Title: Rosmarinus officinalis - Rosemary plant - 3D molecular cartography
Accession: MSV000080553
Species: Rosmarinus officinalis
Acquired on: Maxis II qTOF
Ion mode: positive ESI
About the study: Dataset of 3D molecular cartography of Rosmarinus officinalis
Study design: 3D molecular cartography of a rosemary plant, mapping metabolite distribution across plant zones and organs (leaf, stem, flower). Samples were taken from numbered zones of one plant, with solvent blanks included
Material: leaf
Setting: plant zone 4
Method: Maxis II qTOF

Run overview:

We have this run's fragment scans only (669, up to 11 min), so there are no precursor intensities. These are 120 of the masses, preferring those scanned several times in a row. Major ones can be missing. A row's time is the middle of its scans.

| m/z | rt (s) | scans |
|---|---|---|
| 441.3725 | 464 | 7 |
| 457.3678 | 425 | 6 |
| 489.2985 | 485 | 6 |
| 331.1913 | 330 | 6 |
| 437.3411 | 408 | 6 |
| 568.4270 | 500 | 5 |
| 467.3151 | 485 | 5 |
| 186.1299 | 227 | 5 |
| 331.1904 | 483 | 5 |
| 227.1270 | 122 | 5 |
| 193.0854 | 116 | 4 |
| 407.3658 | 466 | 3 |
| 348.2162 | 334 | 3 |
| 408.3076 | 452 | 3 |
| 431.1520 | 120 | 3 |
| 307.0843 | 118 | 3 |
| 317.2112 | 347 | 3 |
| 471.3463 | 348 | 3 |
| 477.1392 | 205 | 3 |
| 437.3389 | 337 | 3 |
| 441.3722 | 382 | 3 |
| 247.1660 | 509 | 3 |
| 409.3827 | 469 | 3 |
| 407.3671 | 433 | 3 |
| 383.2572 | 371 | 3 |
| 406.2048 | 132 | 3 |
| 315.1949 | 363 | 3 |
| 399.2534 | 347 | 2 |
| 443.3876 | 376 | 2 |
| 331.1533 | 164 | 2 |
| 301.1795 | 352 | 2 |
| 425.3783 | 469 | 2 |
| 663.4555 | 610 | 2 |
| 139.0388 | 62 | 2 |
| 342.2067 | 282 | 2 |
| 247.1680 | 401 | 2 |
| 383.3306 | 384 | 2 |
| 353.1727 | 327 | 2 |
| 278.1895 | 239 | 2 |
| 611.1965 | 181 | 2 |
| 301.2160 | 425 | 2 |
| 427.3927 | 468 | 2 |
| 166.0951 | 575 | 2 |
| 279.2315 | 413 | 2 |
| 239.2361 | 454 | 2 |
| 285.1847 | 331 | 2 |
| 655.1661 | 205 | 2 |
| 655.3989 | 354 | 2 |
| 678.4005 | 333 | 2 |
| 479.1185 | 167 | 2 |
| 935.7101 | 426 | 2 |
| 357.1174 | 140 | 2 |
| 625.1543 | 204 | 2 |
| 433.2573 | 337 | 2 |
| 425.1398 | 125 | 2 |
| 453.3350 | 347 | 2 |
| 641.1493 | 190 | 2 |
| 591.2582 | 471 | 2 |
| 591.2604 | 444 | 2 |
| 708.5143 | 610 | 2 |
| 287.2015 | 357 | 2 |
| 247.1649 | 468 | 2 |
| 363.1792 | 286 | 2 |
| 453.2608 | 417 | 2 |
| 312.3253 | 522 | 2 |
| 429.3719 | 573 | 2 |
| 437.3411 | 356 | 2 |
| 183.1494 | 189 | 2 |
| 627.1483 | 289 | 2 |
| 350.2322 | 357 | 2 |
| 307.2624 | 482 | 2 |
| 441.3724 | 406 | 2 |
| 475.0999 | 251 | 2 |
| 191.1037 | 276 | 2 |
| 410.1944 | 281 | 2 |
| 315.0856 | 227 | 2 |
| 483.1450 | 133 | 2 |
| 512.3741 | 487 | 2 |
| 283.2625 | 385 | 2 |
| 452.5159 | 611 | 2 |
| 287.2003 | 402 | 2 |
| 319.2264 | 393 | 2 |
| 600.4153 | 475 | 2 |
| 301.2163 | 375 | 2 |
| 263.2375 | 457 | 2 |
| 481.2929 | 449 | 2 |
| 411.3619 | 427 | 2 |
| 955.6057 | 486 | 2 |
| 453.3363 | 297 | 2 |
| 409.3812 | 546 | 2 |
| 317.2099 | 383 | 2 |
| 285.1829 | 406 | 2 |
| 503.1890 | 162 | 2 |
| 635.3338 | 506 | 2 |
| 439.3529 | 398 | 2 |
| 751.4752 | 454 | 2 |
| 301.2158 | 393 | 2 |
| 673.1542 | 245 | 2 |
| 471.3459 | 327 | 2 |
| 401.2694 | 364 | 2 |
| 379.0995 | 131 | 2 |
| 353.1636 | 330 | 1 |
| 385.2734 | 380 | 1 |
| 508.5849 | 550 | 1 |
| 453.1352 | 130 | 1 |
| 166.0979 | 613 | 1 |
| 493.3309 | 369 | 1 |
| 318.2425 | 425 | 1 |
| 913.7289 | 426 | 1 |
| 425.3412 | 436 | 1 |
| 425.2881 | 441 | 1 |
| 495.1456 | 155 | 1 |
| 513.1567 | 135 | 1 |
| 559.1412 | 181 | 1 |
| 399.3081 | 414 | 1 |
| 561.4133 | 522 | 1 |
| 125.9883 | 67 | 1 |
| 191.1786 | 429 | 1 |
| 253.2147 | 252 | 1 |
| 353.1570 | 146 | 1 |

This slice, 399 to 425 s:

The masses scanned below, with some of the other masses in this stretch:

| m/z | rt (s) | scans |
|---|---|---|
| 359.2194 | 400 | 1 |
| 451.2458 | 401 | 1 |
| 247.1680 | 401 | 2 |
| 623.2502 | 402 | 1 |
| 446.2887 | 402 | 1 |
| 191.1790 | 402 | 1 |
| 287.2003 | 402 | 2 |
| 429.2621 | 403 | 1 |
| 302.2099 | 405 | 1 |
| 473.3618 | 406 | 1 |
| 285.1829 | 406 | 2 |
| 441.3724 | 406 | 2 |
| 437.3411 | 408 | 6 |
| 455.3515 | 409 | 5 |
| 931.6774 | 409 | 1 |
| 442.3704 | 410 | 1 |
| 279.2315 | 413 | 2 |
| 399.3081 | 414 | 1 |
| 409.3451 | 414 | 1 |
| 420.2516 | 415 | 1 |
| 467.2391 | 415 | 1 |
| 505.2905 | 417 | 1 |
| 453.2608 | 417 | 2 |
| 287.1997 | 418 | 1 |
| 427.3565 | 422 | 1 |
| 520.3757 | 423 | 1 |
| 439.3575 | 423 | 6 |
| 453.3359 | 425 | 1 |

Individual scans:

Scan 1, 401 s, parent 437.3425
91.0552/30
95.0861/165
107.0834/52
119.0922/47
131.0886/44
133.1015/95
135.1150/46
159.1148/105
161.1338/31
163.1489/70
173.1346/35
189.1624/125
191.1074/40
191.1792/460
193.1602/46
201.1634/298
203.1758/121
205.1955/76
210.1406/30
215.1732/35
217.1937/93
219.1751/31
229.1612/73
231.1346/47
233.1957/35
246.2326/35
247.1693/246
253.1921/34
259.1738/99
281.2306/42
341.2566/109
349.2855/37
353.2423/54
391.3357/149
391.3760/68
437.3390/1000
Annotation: Composition C30H45O2+; not identified further. Estimated probability 0.97.
Annotated peaks:
- 437.3390 = C30H45O2+ (precursor)
- 391.3357 = C29H43+
- 247.1693 = C16H23O2+
- 219.1751 = C15H23O+
- 217.1937 = C16H25+
- 205.1955 = C15H25+
- 201.1634 = C15H21+
- 191.1792 = C14H23+
- 191.1074 = C12H15O2+
- 189.1624 = C14H21+
- 163.1489 = C12H19+
- 133.1015 = C10H13+
- 95.0861 = C7H11+
- 91.0552 = C7H7+

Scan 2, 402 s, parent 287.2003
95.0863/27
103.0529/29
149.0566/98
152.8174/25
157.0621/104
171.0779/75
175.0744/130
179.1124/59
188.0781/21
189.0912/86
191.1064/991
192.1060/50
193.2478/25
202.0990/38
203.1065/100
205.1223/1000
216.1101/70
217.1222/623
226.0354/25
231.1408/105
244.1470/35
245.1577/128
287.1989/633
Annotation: Composition C19H27O2+; not identified further. Estimated probability 1.00. Class: Prenol lipids.
Annotated peaks:
- 287.1989 = C19H27O2+ (precursor)
- 217.1222 = C14H17O2+
- 205.1223 = C13H17O2+
- 203.1065 = C13H15O2+
- 191.1064 = C12H15O2+
- 189.0912 = C12H13O2+
- 175.0744 = C11H11O2+

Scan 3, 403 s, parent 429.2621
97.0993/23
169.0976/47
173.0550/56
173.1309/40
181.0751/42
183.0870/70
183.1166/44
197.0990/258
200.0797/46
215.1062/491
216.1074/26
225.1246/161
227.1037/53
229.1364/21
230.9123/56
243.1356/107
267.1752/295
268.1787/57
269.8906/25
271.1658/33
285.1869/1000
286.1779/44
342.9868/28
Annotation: Tentative composition C26H37O5+. This ion alone may not settle the call.

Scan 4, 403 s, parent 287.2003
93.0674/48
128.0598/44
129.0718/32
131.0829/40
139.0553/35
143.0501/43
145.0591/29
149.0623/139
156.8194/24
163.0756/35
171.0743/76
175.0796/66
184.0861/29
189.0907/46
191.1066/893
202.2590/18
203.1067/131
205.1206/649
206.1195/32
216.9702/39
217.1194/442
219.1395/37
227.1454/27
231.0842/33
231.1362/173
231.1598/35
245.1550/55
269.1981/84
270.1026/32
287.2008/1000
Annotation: Composition C19H27O2+; not identified further. Estimated probability 0.97.
Annotated peaks:
- 287.2008 = C19H27O2+ (precursor)
- 245.1550 = C16H21O2+
- 231.1362 = C15H19O2+
- 205.1206 = C13H17O2+
- 203.1067 = C13H15O2+
- 191.1066 = C12H15O2+
- 189.0907 = C12H13O2+
- 143.0501 = C10H7O+

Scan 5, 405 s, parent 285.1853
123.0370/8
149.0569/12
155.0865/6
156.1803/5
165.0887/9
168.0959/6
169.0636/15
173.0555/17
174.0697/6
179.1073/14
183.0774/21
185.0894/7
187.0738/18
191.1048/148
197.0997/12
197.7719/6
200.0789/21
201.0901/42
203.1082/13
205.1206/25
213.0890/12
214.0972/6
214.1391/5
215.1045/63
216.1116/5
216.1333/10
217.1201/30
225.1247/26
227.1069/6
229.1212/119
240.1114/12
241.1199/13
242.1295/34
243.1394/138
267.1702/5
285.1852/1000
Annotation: Composition C19H25O2+; not identified further. Estimated probability 1.00.
Possible structures for C19H24O2 [M+H]+ (probability):
- CC(C)C1=CC2=C(C(=O)C1=O)C1(C)CCCC(C)(C)C1=C2, p=0.08
- CC(C)c1cc2c3c4c(oc3c1O)CCC(C)(C)C4CC2, p=0.04
- none of these, p=0.88
Annotated peaks:
- 285.1852 = C19H25O2+ (precursor)
- 243.1394 = C16H19O2+
- 229.1212 = C15H17O2+
- 227.1069 = C15H15O2+
- 213.0890 = C14H13O2+
- 205.1206 = C13H17O2+
- 201.0901 = C13H13O2+
- 191.1048 = C12H15O2+
- 187.0738 = C12H11O2+
- 179.1073 = C11H15O2+
- 169.0636 = C12H9O+

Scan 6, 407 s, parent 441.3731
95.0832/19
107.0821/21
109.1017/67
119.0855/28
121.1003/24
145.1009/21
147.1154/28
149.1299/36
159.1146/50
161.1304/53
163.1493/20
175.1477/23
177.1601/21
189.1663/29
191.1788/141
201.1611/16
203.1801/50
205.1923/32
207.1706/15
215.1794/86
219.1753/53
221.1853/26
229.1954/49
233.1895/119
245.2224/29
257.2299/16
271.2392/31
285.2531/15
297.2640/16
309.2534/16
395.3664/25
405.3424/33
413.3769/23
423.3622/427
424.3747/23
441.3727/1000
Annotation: Composition C30H49O2+; not identified further. Estimated probability 1.00.
Annotated peaks:
- 441.3727 = C30H49O2+ (precursor)
- 423.3622 = C30H47O+
- 413.3769 = C29H49O+
- 395.3664 = C29H47+
- 233.1895 = C16H25O+
- 229.1954 = C17H25+
- 219.1753 = C15H23O+
- 215.1794 = C16H23+
- 203.1801 = C15H23+
- 191.1788 = C14H23+
- 175.1477 = C13H19+
- 147.1154 = C11H15+
- 145.1009 = C11H13+
- 121.1003 = C9H13+
- 119.0855 = C9H11+
- 109.1017 = C8H13+

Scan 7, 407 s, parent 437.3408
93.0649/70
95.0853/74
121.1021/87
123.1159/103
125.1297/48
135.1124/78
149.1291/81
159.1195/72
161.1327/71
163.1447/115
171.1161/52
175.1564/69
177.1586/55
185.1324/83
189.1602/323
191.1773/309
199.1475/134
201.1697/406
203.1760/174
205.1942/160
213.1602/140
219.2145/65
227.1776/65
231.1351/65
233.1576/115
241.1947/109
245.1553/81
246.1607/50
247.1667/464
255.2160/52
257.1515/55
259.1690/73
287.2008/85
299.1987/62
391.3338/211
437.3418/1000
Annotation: Composition C30H45O2+; not identified further. Some main peaks are unassigned, so the spectrum may be mixed.

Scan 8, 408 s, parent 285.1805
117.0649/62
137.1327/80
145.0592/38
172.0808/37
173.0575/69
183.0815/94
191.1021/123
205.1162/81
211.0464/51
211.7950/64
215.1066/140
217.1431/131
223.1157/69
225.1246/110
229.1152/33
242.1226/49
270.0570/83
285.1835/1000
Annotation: Candidate ion formulas, none certain: C14H25N2O4+, score 0.09. Low-mass fragments fit 137.1327 C10H17+, 117.0649 C4H9N2O2+.

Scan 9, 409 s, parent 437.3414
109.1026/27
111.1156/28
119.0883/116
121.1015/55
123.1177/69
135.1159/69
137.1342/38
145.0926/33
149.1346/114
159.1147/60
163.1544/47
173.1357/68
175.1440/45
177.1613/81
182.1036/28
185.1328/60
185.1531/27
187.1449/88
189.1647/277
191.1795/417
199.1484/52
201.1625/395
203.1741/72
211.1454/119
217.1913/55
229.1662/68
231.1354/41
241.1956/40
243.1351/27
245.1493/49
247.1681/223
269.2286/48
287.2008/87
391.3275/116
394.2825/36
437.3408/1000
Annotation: Composition C30H45O2+; not identified further. Estimated probability 1.00. Class: Prenol lipids.
Annotated peaks:
- 437.3408 = C30H45O2+ (precursor)
- 287.2008 = C19H27O2+
- 247.1681 = C16H23O2+
- 241.1956 = C18H25+
- 201.1625 = C15H21+
- 199.1484 = C15H19+
- 191.1795 = C14H23+
- 189.1647 = C14H21+
- 185.1531 = C11H21O2+
- 185.1328 = C14H17+
- 135.1159 = C10H15+
- 123.1177 = C9H15+
- 121.1015 = C9H13+
- 111.1156 = C8H15+

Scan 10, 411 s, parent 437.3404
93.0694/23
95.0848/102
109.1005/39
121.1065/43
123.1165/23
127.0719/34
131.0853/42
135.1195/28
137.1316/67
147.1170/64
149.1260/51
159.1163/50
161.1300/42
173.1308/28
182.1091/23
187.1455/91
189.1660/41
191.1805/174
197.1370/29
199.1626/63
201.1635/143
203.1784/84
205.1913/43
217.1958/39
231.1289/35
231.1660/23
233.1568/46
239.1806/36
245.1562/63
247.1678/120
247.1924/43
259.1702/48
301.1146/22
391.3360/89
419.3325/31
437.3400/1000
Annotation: Composition C30H45O2+; not identified further. Estimated probability 1.00. Class: Prenol lipids.
Annotated peaks:
- 437.3400 = C30H45O2+ (precursor)
- 419.3325 = C30H43O+
- 391.3360 = C29H43+
- 259.1702 = C17H23O2+
- 247.1678 = C16H23O2+
- 239.1806 = C18H23+
- 217.1958 = C16H25+
- 203.1784 = C15H23+
- 201.1635 = C15H21+
- 191.1805 = C14H23+
- 159.1163 = C12H15+
- 147.1170 = C11H15+
- 137.1316 = C10H17+
- 131.0853 = C10H11+
- 123.1165 = C9H15+
- 109.1005 = C8H13+
- 95.0848 = C7H11+
- 93.0694 = C7H9+

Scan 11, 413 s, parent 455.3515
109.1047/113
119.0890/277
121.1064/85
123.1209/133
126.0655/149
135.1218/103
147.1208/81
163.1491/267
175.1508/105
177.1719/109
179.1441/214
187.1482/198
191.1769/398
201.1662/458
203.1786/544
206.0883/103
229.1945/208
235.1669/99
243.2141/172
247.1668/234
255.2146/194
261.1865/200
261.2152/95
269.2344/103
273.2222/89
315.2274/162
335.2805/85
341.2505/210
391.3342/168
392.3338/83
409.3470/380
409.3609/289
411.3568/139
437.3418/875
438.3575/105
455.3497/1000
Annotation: Composition C30H47O3+; not identified further.

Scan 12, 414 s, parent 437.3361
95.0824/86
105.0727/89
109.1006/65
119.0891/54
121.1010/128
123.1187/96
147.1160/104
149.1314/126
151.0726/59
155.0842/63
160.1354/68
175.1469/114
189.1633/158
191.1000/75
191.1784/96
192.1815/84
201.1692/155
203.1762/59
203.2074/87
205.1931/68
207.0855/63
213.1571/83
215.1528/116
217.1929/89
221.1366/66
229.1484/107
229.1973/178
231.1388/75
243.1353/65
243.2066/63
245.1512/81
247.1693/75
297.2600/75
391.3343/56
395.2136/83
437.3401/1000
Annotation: Low-mass fragments fit 121.1010 C9H13+, 109.1006 C8H13+.

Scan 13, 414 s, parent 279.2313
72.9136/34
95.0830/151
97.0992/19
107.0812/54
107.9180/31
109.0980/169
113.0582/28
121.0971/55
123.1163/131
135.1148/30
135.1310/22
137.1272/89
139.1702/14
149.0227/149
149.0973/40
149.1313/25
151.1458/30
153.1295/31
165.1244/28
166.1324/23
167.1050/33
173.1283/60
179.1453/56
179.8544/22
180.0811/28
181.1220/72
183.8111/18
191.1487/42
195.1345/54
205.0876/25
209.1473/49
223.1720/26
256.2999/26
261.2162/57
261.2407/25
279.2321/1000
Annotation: Composition C18H31O2+; not identified further.

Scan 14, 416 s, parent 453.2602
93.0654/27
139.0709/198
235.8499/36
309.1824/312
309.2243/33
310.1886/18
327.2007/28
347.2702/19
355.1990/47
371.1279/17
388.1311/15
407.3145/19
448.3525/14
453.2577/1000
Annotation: Candidate ion formulas, none certain: C23H37N2O7+, score 0.14.

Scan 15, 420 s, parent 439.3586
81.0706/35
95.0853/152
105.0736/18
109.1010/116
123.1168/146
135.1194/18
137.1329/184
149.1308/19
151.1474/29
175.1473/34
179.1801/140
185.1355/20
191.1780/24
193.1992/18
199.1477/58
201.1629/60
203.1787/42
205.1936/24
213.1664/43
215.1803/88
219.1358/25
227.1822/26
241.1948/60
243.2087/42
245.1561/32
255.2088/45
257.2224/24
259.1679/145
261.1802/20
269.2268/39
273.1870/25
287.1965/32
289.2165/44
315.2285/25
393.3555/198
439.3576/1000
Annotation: Composition C30H47O2+; not identified further. Estimated probability 1.00.
Annotated peaks:
- 439.3576 = C30H47O2+ (precursor)
- 289.2165 = C19H29O2+
- 269.2268 = C20H29+
- 259.1679 = C17H23O2+
- 255.2088 = C19H27+
- 243.2087 = C18H27+
- 241.1948 = C18H25+
- 219.1358 = C14H19O2+
- 215.1803 = C16H23+
- 205.1936 = C15H25+
- 203.1787 = C15H23+
- 201.1629 = C15H21+
- 199.1477 = C15H19+
- 191.1780 = C14H23+
- 179.1801 = C13H23+
- 175.1473 = C13H19+
- 151.1474 = C11H19+
- 137.1329 = C10H17+
- 123.1168 = C9H15+
- 109.1010 = C8H13+
- 95.0853 = C7H11+
- 81.0706 = C6H9+

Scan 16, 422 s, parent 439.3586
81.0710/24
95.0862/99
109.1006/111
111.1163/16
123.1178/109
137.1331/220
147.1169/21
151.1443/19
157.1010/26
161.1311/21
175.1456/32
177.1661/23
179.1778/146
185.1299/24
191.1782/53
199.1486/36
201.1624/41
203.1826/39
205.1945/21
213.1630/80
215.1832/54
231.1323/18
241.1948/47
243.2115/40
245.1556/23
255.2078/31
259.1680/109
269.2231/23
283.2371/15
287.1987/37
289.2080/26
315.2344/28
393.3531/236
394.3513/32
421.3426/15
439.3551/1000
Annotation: Composition C30H47O2+; not identified further. Estimated probability 1.00.
Annotated peaks:
- 439.3551 = C30H47O2+ (precursor)
- 421.3426 = C30H45O+
- 393.3531 = C29H45+
- 287.1987 = C19H27O2+
- 259.1680 = C17H23O2+
- 243.2115 = C18H27+
- 241.1948 = C18H25+
- 213.1630 = C16H21+
- 205.1945 = C15H25+
- 201.1624 = C15H21+
- 199.1486 = C15H19+
- 191.1782 = C14H23+
- 179.1778 = C13H23+
- 161.1311 = C12H17+
- 157.1010 = C12H13+
- 147.1169 = C11H15+
- 137.1331 = C10H17+
- 123.1178 = C9H15+
- 111.1163 = C8H15+
- 109.1006 = C8H13+
- 95.0862 = C7H11+
- 81.0710 = C6H9+

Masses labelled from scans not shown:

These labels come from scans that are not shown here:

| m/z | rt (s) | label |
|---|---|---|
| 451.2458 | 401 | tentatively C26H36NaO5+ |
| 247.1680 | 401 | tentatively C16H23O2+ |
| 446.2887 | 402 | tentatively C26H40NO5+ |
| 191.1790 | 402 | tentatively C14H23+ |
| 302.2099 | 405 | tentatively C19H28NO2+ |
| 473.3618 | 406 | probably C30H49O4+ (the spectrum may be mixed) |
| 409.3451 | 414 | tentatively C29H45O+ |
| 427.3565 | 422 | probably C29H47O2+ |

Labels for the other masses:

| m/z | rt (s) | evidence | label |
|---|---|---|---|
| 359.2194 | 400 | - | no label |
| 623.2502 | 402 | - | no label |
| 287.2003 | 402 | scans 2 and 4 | C19H27O2+ |
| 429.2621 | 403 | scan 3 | tentatively C26H37O5+ |
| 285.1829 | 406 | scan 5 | C19H25O2+ |
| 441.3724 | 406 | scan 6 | C30H49O2+ |
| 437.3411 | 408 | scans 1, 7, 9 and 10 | C30H45O2+ |
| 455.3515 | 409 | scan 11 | probably C30H47O3+ |
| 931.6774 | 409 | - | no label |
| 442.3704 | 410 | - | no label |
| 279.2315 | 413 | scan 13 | probably C18H31O2+ |
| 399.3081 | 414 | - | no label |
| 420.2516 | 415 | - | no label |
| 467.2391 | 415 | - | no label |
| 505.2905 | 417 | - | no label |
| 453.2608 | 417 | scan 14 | no label |
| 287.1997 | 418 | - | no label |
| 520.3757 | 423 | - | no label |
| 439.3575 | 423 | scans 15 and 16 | C30H47O2+ |
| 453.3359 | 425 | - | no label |